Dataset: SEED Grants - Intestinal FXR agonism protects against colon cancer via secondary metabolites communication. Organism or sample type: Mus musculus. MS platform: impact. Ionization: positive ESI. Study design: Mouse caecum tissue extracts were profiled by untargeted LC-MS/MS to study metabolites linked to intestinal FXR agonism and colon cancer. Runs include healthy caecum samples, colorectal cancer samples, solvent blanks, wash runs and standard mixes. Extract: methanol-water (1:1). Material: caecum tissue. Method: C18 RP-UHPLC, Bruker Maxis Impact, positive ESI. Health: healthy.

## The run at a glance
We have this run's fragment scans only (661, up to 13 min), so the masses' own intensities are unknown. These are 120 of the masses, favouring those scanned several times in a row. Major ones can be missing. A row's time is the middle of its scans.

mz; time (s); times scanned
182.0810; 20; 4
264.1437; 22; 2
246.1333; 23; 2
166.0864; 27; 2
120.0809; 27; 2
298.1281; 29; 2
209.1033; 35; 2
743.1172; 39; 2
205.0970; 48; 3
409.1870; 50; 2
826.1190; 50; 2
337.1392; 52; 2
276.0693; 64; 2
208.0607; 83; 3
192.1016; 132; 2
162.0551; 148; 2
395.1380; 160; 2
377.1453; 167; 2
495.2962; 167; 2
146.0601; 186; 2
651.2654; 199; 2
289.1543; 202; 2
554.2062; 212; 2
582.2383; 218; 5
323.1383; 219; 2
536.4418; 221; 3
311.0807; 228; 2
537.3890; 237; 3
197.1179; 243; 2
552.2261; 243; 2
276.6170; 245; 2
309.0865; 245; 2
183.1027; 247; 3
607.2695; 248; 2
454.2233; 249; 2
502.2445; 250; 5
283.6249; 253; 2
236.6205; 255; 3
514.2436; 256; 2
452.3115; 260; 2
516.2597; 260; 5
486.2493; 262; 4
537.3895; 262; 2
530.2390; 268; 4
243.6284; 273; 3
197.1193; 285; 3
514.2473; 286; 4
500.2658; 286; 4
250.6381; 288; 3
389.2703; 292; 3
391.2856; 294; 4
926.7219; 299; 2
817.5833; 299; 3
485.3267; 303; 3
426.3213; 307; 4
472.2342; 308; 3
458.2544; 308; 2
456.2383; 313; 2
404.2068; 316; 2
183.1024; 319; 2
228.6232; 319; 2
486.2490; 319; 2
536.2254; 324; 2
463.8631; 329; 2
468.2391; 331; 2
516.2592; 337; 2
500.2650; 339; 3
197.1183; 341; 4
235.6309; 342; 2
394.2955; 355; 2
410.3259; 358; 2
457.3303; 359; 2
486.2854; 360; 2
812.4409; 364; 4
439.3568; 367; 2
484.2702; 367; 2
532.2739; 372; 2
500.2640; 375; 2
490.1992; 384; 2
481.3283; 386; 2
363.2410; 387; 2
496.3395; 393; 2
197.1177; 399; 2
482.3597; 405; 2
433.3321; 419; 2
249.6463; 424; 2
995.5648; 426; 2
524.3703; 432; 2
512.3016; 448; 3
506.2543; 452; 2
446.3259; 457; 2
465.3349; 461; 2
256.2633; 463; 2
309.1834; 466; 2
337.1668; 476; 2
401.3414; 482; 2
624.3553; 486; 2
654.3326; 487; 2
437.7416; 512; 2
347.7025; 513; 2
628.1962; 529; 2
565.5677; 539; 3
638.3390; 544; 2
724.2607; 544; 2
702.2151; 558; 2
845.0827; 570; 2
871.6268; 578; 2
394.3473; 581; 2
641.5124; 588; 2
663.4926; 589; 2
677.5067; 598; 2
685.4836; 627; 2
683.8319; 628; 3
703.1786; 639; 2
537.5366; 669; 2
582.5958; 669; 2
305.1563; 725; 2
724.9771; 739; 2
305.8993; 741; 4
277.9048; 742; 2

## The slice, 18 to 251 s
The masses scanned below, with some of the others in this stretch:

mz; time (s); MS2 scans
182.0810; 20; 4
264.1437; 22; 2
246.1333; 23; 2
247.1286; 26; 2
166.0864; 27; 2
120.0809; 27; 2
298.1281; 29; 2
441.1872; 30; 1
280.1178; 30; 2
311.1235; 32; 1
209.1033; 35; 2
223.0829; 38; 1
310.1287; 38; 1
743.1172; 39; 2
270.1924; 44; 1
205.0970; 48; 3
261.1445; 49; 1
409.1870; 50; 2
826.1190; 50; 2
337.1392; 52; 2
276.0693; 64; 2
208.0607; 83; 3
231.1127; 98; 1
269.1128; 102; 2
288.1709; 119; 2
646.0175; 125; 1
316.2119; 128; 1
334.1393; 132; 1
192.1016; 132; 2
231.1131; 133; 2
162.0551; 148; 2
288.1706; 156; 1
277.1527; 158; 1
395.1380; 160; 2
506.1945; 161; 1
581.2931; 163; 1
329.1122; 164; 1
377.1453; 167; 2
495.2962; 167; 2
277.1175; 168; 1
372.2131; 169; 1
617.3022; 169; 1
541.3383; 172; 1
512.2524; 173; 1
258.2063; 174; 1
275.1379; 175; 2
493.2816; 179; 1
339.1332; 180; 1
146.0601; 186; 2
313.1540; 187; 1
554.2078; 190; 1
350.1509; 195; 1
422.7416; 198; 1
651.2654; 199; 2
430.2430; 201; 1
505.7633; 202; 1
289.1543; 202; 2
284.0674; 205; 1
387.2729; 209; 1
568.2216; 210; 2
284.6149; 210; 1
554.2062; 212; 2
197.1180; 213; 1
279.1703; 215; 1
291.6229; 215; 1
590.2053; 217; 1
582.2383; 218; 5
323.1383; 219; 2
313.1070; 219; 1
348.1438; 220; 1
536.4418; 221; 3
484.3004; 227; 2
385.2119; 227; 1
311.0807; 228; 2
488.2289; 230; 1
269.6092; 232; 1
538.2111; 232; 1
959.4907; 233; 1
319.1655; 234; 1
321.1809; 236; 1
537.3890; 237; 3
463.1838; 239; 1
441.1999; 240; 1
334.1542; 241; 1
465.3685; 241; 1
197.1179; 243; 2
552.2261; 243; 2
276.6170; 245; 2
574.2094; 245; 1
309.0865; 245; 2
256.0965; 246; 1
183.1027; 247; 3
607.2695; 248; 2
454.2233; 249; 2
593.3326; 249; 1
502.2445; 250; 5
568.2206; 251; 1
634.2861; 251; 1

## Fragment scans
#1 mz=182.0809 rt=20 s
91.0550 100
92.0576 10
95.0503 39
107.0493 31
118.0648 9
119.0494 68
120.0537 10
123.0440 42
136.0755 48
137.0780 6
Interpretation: [M+H]+, C9H11NO3, NC(Cc1ccc(O)cc1)C(=O)O, Tyrosine [level 2]. Class: Organic acids and derivatives / Carboxylic acids and derivatives.
Peaks:
  91.0550 C7H7+ benzyl/tropylium
  107.0493 C7H7O+ hydroxybenzyl
  119.0494 C8H7O+ (loss of CH5NO2)
  123.0440 C7H7O2+ (loss of C2H5NO)
  136.0755 C8H10NO+ tyrosine immonium

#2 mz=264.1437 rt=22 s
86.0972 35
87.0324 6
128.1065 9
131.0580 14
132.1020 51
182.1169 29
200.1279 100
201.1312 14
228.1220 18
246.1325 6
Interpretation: Ion C11H22NO6+, likely [M+H]+ of C11H21NO6; structure open. Estimated probability 0.98. Class: Carboxylic acids and derivatives.
Chance of each structure for C11H21NO6 [M+H]+:
  CC(C)CC(NCC(=O)C(O)C(O)CO)C(=O)O 0.19
  CC(C)CC(NCC1(O)OCC(O)C1O)C(=O)O (in silico) 0.16
  none of these 0.65
Peaks:
  86.0972 C5H12N+
  128.1065 C7H14NO+
  132.1020 C6H14NO2+
  182.1169 C10H16NO2+
  200.1279 C10H18NO3+ (loss of CH2O2 + H2O)
  228.1220 C11H18NO4+ (loss of 2 H2O)

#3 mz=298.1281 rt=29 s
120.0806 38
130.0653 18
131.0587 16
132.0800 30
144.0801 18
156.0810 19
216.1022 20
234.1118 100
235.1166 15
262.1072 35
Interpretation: Ion C14H20NO6+, likely [M+H]+ of C14H19NO6; structure open. Estimated probability 0.99. Class: Carboxylic acids and derivatives.
Chance of each structure for C14H19NO6 [M+H]+:
  O=C(O)C(Cc1ccccc1)NCC1(O)OCC(O)C1O 0.28
  O=CC(NC(Cc1ccccc1)C(=O)O)C(O)C(O)CO (in silico) 0.05
  O=C(O)C(Cc1ccccc1)N=CC(O)C(O)C(O)CO (in silico) 0.03
  none of these 0.64
Peaks:
  120.0806 C8H10N+
  130.0653 C9H8N+
  132.0800 C9H10N+
  144.0801 C10H10N+
  156.0810 C11H10N+
  216.1022 C13H14NO2+
  234.1118 C13H16NO3+ (loss of CH2O2 + H2O)
  262.1072 C14H16NO4+ (loss of 2 H2O)

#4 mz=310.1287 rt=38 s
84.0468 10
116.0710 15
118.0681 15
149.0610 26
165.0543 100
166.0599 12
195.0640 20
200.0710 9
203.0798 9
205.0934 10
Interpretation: Tentative composition C15H20NO6+. Estimated probability 0.52.
Peaks:
  116.0710 C5H10NO2+
  165.0543 C9H9O3+
  200.0710 C12H10NO2+

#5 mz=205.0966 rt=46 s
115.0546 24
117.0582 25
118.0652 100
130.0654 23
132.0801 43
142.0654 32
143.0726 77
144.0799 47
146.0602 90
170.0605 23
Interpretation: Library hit: Tryptophan; C11H12N2O2; [M+H]+; NC(Cc1c[nH]c2ccccc12)C(=O)O. (Organoheterocyclic compounds / Indoles and derivatives).
Peaks:
  115.0546 C9H7+ (loss of C2H6N2O2)
  117.0582 C8H7N+•
  118.0652 C8H8N+ (loss of C3H5NO2)
  130.0654 C9H8N+ indolylmethyl (quinolinium)
  132.0801 C9H10N+ (loss of C2H3NO2)
  142.0654 C10H8N+ (loss of CH5NO2)
  143.0726 C10H9N+•
  144.0799 C10H10N+ (loss of CH3NO2)
  146.0602 C9H8NO+ (loss of C2H5NO)
  170.0605 C11H8NO+ (loss of H2O + NH3)

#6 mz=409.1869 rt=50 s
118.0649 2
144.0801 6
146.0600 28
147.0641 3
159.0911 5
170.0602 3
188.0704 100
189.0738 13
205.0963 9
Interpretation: The ion is C22H25N4O4+. Estimated probability 0.99. Class: Indoles and derivatives.
Peaks:
  144.0801 C10H10N+
  146.0600 C9H8NO+
  159.0911 C10H11N2+
  188.0704 C11H10NO2+
  205.0963 C11H13N2O2+

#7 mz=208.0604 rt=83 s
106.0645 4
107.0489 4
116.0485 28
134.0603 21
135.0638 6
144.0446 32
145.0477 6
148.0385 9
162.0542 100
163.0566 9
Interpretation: Ion C10H10NO4+, likely [M+H]+ of C10H9NO4; structure open. Estimated probability 1.00. Class: Indoles and derivatives.
Chance of each structure for C10H9NO4 [M+H]+:
  2-(7-hydroxy-2-oxo-1,3-dihydroindol-3-yl)acetic acid, O=C(O)CC1C(=O)Nc2c(O)cccc21 0.14
  2-(6-hydroxy-2-oxo-1,3-dihydroindol-3-yl)acetic acid, O=C(O)CC1C(=O)Nc2cc(O)ccc21 0.05
  2-(5-hydroxy-2-oxo-1,3-dihydroindol-3-yl)acetic acid, O=C(O)CC1C(=O)Nc2ccc(O)cc21 (in silico) 0.03
  none of these 0.78
Peaks:
  106.0645 C7H8N+
  116.0485 C8H6N+ (loss of C2H4O4)
  134.0603 C8H8NO+ (loss of C2H2O3)
  144.0446 C9H6NO+ (loss of CH2O2 + H2O)
  148.0385 C8H6NO2+ (loss of C2H4O2)
  162.0542 C9H8NO2+ (loss of CH2O2)

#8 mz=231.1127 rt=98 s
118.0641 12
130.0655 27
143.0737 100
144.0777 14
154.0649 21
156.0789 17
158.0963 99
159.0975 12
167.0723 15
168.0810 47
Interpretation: [M+H]+ of C13H14N2O2: Tetrahydroharman-3-carboxylic acid, CC1NC(C(=O)O)Cc2c1[nH]c1ccccc21, or an isomer much like it. Estimated probability 0.92. Class: Harmala alkaloids.
Chance of each structure for C13H14N2O2 [M+H]+:
  Tetrahydroharman-3-carboxylic acid, CC1NC(C(=O)O)Cc2c1[nH]c1ccccc21 0.47
  CC1c2c([nH]c3ccccc23)CNC1C(=O)O 0.04
  none of these 0.49
Peaks:
  130.0655 C9H8N+
  143.0737 C10H9N+•
  154.0649 C11H8N+ (loss of C2H7NO2)
  158.0963 C11H12N+ (loss of C2H3NO2)
  167.0723 C12H9N+•
  168.0810 C12H10N+ (loss of CH5NO2)

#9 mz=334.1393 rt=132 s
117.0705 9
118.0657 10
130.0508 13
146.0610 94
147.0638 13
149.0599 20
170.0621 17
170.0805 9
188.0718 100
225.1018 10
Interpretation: The ion is C16H20N3O5+. Estimated probability 1.00. Class: Carboxylic acids and derivatives.
Peaks:
  117.0705 C9H9+
  118.0657 C8H8N+
  130.0508 C5H8NO3+
  146.0610 C9H8NO+
  149.0599 C9H9O2+
  170.0805 C8H12NO3+
  225.1018 C14H13N2O+

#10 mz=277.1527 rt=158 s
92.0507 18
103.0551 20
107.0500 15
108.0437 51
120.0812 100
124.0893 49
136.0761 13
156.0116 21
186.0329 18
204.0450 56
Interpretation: Tentative composition C13H22N2NaO3+. This ion alone may not settle the call. Estimated probability 0.85.
Peaks:
  103.0551 C8H7+
  107.0500 C7H7O+
  108.0437 C6H6NO+
  120.0812 C8H10N+
  136.0761 C8H10NO+

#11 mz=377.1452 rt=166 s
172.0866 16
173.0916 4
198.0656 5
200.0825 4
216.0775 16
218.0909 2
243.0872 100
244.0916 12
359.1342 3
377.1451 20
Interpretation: [M+H]+ of Riboflavin (C17H20N4O6); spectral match. OC(CO)C(O)C(O)Cn1c2nc(=O)[nH]c(=O)c-2nc2cc(C)c(C)cc21. Class: Pteridines and derivatives.
Peaks:
  172.0866 C10H10N3+
  198.0656 C11H8N3O+
  200.0825 C11H10N3O+
  216.0775 C11H10N3O2+
  377.1451 C17H21N4O6+ (precursor)

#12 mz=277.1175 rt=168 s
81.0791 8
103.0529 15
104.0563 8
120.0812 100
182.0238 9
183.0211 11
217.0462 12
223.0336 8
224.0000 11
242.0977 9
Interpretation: Ion C14H17N2O4+, likely [M+H]+ of C14H16N2O4; structure open. Estimated probability 0.79. Class: Carboxylic acids and derivatives. This scan alone may not settle the call.
Peaks:
  120.0812 C8H10N+

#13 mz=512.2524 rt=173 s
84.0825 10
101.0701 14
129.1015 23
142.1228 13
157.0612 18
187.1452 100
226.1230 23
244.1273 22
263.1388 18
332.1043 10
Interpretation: Low-mass fragments fit 157.0612 C6H9N2O3+, 142.1228 C8H16NO+.

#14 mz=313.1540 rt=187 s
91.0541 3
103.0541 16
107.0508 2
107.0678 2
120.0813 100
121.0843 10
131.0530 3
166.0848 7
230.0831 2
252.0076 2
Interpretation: [M+H]+ of C18H20N2O3; a weak lead is Phe-Phe, NC(Cc1ccccc1)C(=O)NC(Cc1ccccc1)C(=O)O or something close to it. Estimated probability 0.54. Class: Carboxylic acids and derivatives. This scan alone may not settle the call.
Peaks:
  103.0541 C8H7+
  120.0813 C8H10N+

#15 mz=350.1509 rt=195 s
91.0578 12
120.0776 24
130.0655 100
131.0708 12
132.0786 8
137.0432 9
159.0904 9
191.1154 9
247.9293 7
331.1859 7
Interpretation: Tentative composition C17H21FN3O4+. Estimated probability 0.56.
Chance of each structure for C17H20FN3O4 [M+H]+:
  CC(C)C(F)(C(N)=O)C(=O)NC(Cc1c[nH]c2ccccc12)C(=O)O (in silico) 0.12
  none of these 0.88
Peaks:
  120.0776 C3H10N3O2+

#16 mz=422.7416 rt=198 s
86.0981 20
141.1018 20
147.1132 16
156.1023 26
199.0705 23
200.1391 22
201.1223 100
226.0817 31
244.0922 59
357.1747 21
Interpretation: Low-mass fragments fit 156.1023 C8H14NO2+, 147.1132 C6H15N2O2+, 141.1018 C7H13N2O+.

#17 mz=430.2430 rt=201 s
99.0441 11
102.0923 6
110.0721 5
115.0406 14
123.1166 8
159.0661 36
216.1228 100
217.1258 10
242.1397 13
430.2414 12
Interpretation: Tentative composition C21H36NO8+. This scan alone may not settle the call. Estimated probability 0.77.
Peaks:
  99.0441 C5H7O2+
  102.0923 C5H12NO+
  123.1166 C9H15+
  159.0661 C7H11O4+
  216.1228 C10H18NO4+
  430.2414 C21H36NO8+ (precursor)

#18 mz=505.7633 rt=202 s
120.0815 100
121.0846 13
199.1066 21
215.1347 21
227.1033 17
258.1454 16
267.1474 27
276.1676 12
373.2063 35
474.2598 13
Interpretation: No confident match or formula.

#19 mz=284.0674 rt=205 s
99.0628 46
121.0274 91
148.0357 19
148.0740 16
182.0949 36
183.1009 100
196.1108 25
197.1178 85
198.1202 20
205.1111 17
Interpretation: Not annotated.

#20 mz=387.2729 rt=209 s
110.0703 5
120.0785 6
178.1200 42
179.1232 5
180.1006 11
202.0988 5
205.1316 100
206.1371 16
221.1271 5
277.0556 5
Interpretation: Tentative composition C20H36N4NaO2+. This scan alone may not settle the call. Estimated probability 0.76.
Peaks:
  120.0785 C6H11NNa+
  178.1200 C9H17NNaO+
  180.1006 C8H12N4O+•
  205.1316 C10H18N2NaO+

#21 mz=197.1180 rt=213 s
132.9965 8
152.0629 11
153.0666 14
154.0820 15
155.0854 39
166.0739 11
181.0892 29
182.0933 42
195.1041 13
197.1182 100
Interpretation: Low-mass fragments fit 155.0854 C12H11+.

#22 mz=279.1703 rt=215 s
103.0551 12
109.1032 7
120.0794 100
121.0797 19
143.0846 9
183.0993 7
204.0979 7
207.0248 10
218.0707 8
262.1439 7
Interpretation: Ion C15H23N2O3+, likely [M+H]+ of C15H22N2O3; structure open.

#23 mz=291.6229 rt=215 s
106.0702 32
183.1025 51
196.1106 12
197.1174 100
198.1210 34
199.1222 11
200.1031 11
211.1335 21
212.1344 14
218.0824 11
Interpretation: Unassigned.

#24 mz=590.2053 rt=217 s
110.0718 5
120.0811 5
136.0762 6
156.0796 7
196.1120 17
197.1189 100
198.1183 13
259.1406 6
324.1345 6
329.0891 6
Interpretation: Low-mass fragments fit 136.0762 C8H10NO+, 120.0811 C8H10N+.

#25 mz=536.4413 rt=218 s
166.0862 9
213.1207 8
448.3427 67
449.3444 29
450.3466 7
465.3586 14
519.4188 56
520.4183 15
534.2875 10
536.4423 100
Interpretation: Tentative composition C31H58N3O4+.

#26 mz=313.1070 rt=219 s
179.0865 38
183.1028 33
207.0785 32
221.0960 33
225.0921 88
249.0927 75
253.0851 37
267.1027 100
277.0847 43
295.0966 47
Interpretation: The ion is C18H17O5+. This scan alone may not settle the call.

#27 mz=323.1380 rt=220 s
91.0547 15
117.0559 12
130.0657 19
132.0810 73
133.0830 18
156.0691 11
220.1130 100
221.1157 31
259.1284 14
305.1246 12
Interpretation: Ion C19H19N2O3+, likely [M+H]+ of C19H18N2O3; structure open. This scan alone may not settle the call. Estimated probability 0.73.
Peaks:
  91.0547 C7H7+
  130.0657 C9H8N+
  132.0810 C9H10N+
  156.0691 C10H8N2+•
  220.1130 C16H14N+

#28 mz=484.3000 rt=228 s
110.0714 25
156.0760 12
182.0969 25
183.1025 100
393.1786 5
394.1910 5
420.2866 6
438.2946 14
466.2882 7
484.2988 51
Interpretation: Mass differences fit CH2O2 to 438.2946. Low-mass fragments fit 110.0714 C5H8N3+. Commonly read as 110.0714 (histidine immonium), though other structures fit.

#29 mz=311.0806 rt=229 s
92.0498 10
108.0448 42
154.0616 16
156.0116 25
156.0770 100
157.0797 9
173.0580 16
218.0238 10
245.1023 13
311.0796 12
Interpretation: Likely Sulfadimethoxine, COc1cc(NS(=O)(=O)c2ccc(N)cc2)nc(OC)n1 (C12H14N4O4S, [M+H]+). Estimated probability 0.78. Class: Benzene and substituted derivatives.
Chance of each structure for C12H14N4O4S [M+H]+:
  Sulfadimethoxine, COc1cc(NS(=O)(=O)c2ccc(N)cc2)nc(OC)n1 0.78
  sulphamoprine, COc1cc(OC)nc(NS(=O)(=O)c2ccc(N)cc2)n1 0.09
  Sulfadoxine, COc1ncnc(NS(=O)(=O)c2ccc(N)cc2)c1OC 0.05
  none of these 0.08
Peaks:
  92.0498 C6H6N+
  108.0448 C6H6NO+
  154.0616 C6H8N3O2+
  156.0116 C6H6NO2S+
  156.0770 C6H10N3O2+
  173.0580 C9H7N3O+•
  218.0238 C6H8N3O4S+ (loss of C6H7N)
  245.1023 C12H13N4O2+ (loss of H2O2S)
  311.0796 C12H15N4O4S+ (precursor)

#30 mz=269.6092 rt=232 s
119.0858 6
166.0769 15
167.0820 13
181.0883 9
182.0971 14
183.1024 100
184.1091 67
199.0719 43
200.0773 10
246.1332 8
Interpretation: Unknown.

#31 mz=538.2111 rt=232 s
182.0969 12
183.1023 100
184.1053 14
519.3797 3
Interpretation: Tentative composition C22H36NO14+. This scan alone may not settle the call. Estimated probability 0.81.
Peaks:
  182.0969 C13H12N+
  183.1023 C10H15O3+

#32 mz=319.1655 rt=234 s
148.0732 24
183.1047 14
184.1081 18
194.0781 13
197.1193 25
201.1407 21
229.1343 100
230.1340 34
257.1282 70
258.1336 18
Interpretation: Tentative composition C17H23N2O4+. Estimated probability 0.78.
Peaks:
  183.1047 C13H13N+•
  197.1193 C14H15N+•
  229.1343 C14H17N2O+ (loss of C3H6O3)
  257.1282 C15H17N2O2+ (loss of C2H6O2)

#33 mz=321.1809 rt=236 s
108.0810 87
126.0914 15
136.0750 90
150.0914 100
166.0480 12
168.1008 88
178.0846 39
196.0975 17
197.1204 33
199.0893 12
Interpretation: Tentative composition C17H25N2O4+. Estimated probability 0.55.
Peaks:
  108.0810 C7H10N+
  126.0914 C7H12NO+
  136.0750 C8H10NO+
  150.0914 C9H12NO+
  196.0975 C10H14NO3+
  197.1204 C14H15N+•

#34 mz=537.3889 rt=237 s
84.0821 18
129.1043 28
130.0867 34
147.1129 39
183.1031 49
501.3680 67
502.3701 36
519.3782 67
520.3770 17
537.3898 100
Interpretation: The ion is C30H53N2O6+. Estimated probability 1.00. Class: Steroids and steroid derivatives.
Chance of each structure for C30H52N2O6 [M+H]+:
  Lys-CA, CC(CCC(=O)NC(CCCCN)C(=O)O)C1CCC2C3C(O)CC4CC(O)CCC4(C)C3CC(O)C12C 0.05
  CC(CCC(=O)NCCCCC(N)C(=O)O)C1CCC2C3C(O)C(O)C4CC(O)CCC4(C)C3CCC12C (in silico) 0.04
  CC12CCC(O)CC1CCC1C2CC(O)C2(C)C(C(CO)CCC(=O)NC(CCCCN)C(=O)O)CCC12 (in silico) 0.03
  none of these 0.88
Peaks:
  130.0867 C6H12NO2+
  147.1129 C6H15N2O2+
  501.3680 C30H49N2O4+ (loss of 2 H2O)
  519.3782 C30H51N2O5+ (loss of H2O)
  537.3898 C30H53N2O6+ (precursor)

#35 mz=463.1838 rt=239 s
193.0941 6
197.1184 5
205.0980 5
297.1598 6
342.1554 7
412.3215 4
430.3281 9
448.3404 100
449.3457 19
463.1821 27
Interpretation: Tentative composition C24H28N2NaO6+. This ion alone may not settle the call. Much of the strong signal is not assigned to this ion.

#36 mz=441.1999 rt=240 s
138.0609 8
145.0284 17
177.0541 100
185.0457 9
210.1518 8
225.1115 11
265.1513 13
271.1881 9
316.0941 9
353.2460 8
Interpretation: [M+H]+ of C24H28N2O6; a weak lead is Diferuloyl putrescine, COc1cc(C=CC(=O)NCCCCNC(=O)C=Cc2ccc(O)c(OC)c2)ccc1O or something close to it. This scan alone may not settle the call. Estimated probability 0.67.
Chance of each structure for C24H28N2O6 [M+H]+:
  Diferuloyl putrescine, COc1cc(C=CC(=O)NCCCCNC(=O)C=Cc2ccc(O)c(OC)c2)ccc1O 0.38
  none of these 0.62
Peaks:
  145.0284 C9H5O2+
  177.0541 C10H9O3+
  225.1115 C12H17O4+

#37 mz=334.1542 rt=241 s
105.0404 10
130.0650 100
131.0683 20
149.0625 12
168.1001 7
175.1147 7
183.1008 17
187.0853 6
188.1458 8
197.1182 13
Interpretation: Tentative composition C20H20N3O2+. Estimated probability 0.52.
Peaks:
  130.0650 C9H8N+
  183.1008 C8H13N3O2+•

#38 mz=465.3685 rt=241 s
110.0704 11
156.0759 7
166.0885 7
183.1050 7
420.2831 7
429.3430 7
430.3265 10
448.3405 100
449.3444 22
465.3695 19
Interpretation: Tentative composition C27H49N2O4+. Estimated probability 0.84.
Peaks:
  448.3405 C27H46NO4+ (loss of NH3)
  465.3695 C27H49N2O4+ (precursor)

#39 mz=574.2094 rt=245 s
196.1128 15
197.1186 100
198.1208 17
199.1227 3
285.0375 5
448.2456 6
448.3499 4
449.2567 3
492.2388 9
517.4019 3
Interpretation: Tentative composition C23H37NNaO14+. This ion alone may not settle the call.

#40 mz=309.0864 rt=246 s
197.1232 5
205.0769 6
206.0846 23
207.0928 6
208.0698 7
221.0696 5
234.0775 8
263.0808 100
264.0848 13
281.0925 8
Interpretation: Likely Flazin, O=C(O)c1cc2c([nH]c3ccccc32)c(-c2ccc(CO)o2)n1 (C17H12N2O4, [M+H]+). Estimated probability 0.79. Class: Harmala alkaloids.
Chance of each structure for C17H12N2O4 [M+H]+:
  Flazin, O=C(O)c1cc2c([nH]c3ccccc32)c(-c2ccc(CO)o2)n1 0.79
  none of these 0.21
Peaks:
  205.0769 C14H9N2+
  206.0846 C14H10N2+•
  263.0808 C16H11N2O2+ (loss of CH2O2)
  281.0925 C16H13N2O3+ (loss of CO)

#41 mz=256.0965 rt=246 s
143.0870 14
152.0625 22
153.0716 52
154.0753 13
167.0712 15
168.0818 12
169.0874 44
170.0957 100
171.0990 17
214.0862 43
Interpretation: Ion C15H14NO3+, likely [M+H]+ of C15H13NO3; structure open. This scan alone may not settle the call. Estimated probability 0.72.
Chance of each structure for C15H13NO3 [M+H]+:
  O=Cc1ccc2n1C(Cc1ccccc1)C(=O)OC2 0.07
  4-(3-acetamidophenyl)benzoic acid, CC(=O)Nc1cccc(-c2ccc(C(=O)O)cc2)c1 0.07
  CC1=Cc2c(C(=O)O)cc(-c3ccco3)nc2CC1 0.03
  4-(4-acetamidophenyl)benzoic acid, CC(=O)Nc1ccc(-c2ccc(C(=O)O)cc2)cc1 0.03
  none of these 0.80
Peaks:
  152.0625 C12H8+•
  167.0712 C9H11O3+ (loss of C6H3N)
  170.0957 C12H12N+ (loss of C3H2O3)
  214.0862 C13H12NO2+ (loss of C2H2O)

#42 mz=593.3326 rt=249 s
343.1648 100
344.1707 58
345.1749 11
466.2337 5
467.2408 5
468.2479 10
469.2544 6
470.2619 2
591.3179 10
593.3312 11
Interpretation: Ion C33H45N4O6+, likely [M+H]+ of C33H44N4O6; structure open. Estimated probability 0.88. Class: Tetrapyrroles and derivatives.
Chance of each structure for C33H44N4O6 [M+H]+:
  CCC1=C(C)C(=O)NC1CC1=NC(=Cc2[nH]c(CC3NC(=O)C(CC)C3C)c(C)c2CCC(=O)O)C(CCC(=O)O)=C1C (in silico) 0.12
  CCC=C(C)C(Cc1[nH]c(C=C2N=C(CC3NC(=O)C(C)=C3CC)C(C)=C2CCC(=O)O)c(CCC(=O)O)c1C)NC=O 0.04
  none of these 0.84
Peaks:
  343.1648 C19H23N2O4+
  466.2337 C26H32N3O5+
  468.2479 C26H34N3O5+
  593.3312 C33H45N4O6+ (precursor)

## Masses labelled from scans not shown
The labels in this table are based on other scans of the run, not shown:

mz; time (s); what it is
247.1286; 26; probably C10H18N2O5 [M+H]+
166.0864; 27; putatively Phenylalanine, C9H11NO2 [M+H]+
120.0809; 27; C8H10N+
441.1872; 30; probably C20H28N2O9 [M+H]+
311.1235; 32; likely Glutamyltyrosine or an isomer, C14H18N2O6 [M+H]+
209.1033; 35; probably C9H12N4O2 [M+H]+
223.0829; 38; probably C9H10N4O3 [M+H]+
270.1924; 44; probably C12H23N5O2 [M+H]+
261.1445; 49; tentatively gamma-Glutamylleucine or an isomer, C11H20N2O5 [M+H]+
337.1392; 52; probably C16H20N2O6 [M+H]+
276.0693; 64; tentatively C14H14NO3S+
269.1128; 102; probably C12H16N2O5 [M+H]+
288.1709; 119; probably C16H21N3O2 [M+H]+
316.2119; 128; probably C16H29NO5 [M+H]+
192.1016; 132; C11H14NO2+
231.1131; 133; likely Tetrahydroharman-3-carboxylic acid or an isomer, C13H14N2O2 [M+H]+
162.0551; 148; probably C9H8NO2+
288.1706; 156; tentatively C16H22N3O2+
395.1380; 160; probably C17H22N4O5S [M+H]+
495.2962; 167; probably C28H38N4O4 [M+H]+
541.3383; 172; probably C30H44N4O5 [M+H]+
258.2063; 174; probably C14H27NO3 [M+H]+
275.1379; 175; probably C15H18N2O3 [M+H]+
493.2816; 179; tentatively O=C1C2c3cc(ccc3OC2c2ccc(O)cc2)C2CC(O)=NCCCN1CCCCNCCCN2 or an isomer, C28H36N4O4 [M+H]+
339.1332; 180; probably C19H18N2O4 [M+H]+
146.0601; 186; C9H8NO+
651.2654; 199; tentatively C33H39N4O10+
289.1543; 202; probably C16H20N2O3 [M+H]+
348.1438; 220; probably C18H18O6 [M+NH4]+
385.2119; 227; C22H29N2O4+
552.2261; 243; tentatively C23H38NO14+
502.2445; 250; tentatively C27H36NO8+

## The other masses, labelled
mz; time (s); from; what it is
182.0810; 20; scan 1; putatively Tyrosine, C9H11NO3 [M+H]+
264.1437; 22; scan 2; probably C11H21NO6 [M+H]+
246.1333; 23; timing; probably [M+H-H2O]+ of the molecule that gives 264.1437 (C11H21NO6)
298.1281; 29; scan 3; probably C14H19NO6 [M+H]+
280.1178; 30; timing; probably [M+H-H2O]+ of the molecule that gives 298.1281 (C14H19NO6)
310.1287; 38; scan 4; tentatively C15H20NO6+
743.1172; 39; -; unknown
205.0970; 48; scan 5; putatively Tryptophan, C11H12N2O2 [M+H]+
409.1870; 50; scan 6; C22H25N4O4+
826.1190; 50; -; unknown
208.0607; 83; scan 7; probably C10H9NO4 [M+H]+
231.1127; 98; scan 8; Tetrahydroharman-3-carboxylic acid or an isomer, C13H14N2O2 [M+H]+
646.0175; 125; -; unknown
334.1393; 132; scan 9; C16H20N3O5+
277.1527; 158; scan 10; tentatively C13H22N2NaO3+
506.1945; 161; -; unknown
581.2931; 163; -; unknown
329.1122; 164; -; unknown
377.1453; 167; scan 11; putatively Riboflavin, C17H20N4O6 [M+H]+
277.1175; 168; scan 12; probably C14H16N2O4 [M+H]+
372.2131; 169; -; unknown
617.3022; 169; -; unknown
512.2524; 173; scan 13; unknown
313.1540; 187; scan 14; tentatively Phe-Phe or an isomer, C18H20N2O3 [M+H]+
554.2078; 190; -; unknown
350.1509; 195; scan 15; tentatively C17H21FN3O4+
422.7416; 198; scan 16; unknown
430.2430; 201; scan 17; tentatively C21H36NO8+
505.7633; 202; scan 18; unknown
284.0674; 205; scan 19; unknown
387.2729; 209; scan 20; tentatively C20H36N4NaO2+
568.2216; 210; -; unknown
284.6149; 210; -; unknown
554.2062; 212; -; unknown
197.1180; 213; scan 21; unknown
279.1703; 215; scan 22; probably C15H22N2O3 [M+H]+
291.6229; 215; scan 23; unknown
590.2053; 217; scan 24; unknown
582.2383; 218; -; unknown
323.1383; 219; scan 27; probably C19H18N2O3 [M+H]+
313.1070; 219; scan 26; probably C18H17O5+
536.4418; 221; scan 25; tentatively C31H58N3O4+
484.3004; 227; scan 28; unknown
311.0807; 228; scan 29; likely Sulfadimethoxine, C12H14N4O4S [M+H]+, often an added standard
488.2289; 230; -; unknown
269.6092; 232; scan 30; unknown
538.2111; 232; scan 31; tentatively C22H36NO14+
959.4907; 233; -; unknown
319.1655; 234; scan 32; tentatively C17H23N2O4+
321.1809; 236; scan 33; tentatively C17H25N2O4+
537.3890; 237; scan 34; C30H53N2O6+
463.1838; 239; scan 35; tentatively C24H28N2NaO6+ (the spectrum may be mixed)
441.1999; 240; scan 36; tentatively Diferuloyl putrescine or an isomer, C24H28N2O6 [M+H]+
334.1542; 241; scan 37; tentatively C20H20N3O2+
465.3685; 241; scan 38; tentatively C27H49N2O4+
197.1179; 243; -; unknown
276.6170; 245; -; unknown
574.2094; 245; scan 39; tentatively C23H37NNaO14+
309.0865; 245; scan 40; likely Flazin, C17H12N2O4 [M+H]+
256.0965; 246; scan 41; probably C15H13NO3 [M+H]+
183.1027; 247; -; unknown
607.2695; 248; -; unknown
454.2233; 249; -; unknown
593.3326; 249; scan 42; probably C33H44N4O6 [M+H]+
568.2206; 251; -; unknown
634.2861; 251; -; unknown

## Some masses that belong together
- At 22 s, 2 masses probably come from one molecule, C11H21NO6: 264.1437 [M+H]+ and 246.1333 [M+H-H2O]+.
- At 29 s, 2 masses probably come from one molecule, C14H19NO6: 298.1281 [M+H]+ and 280.1178 [M+H-H2O]+.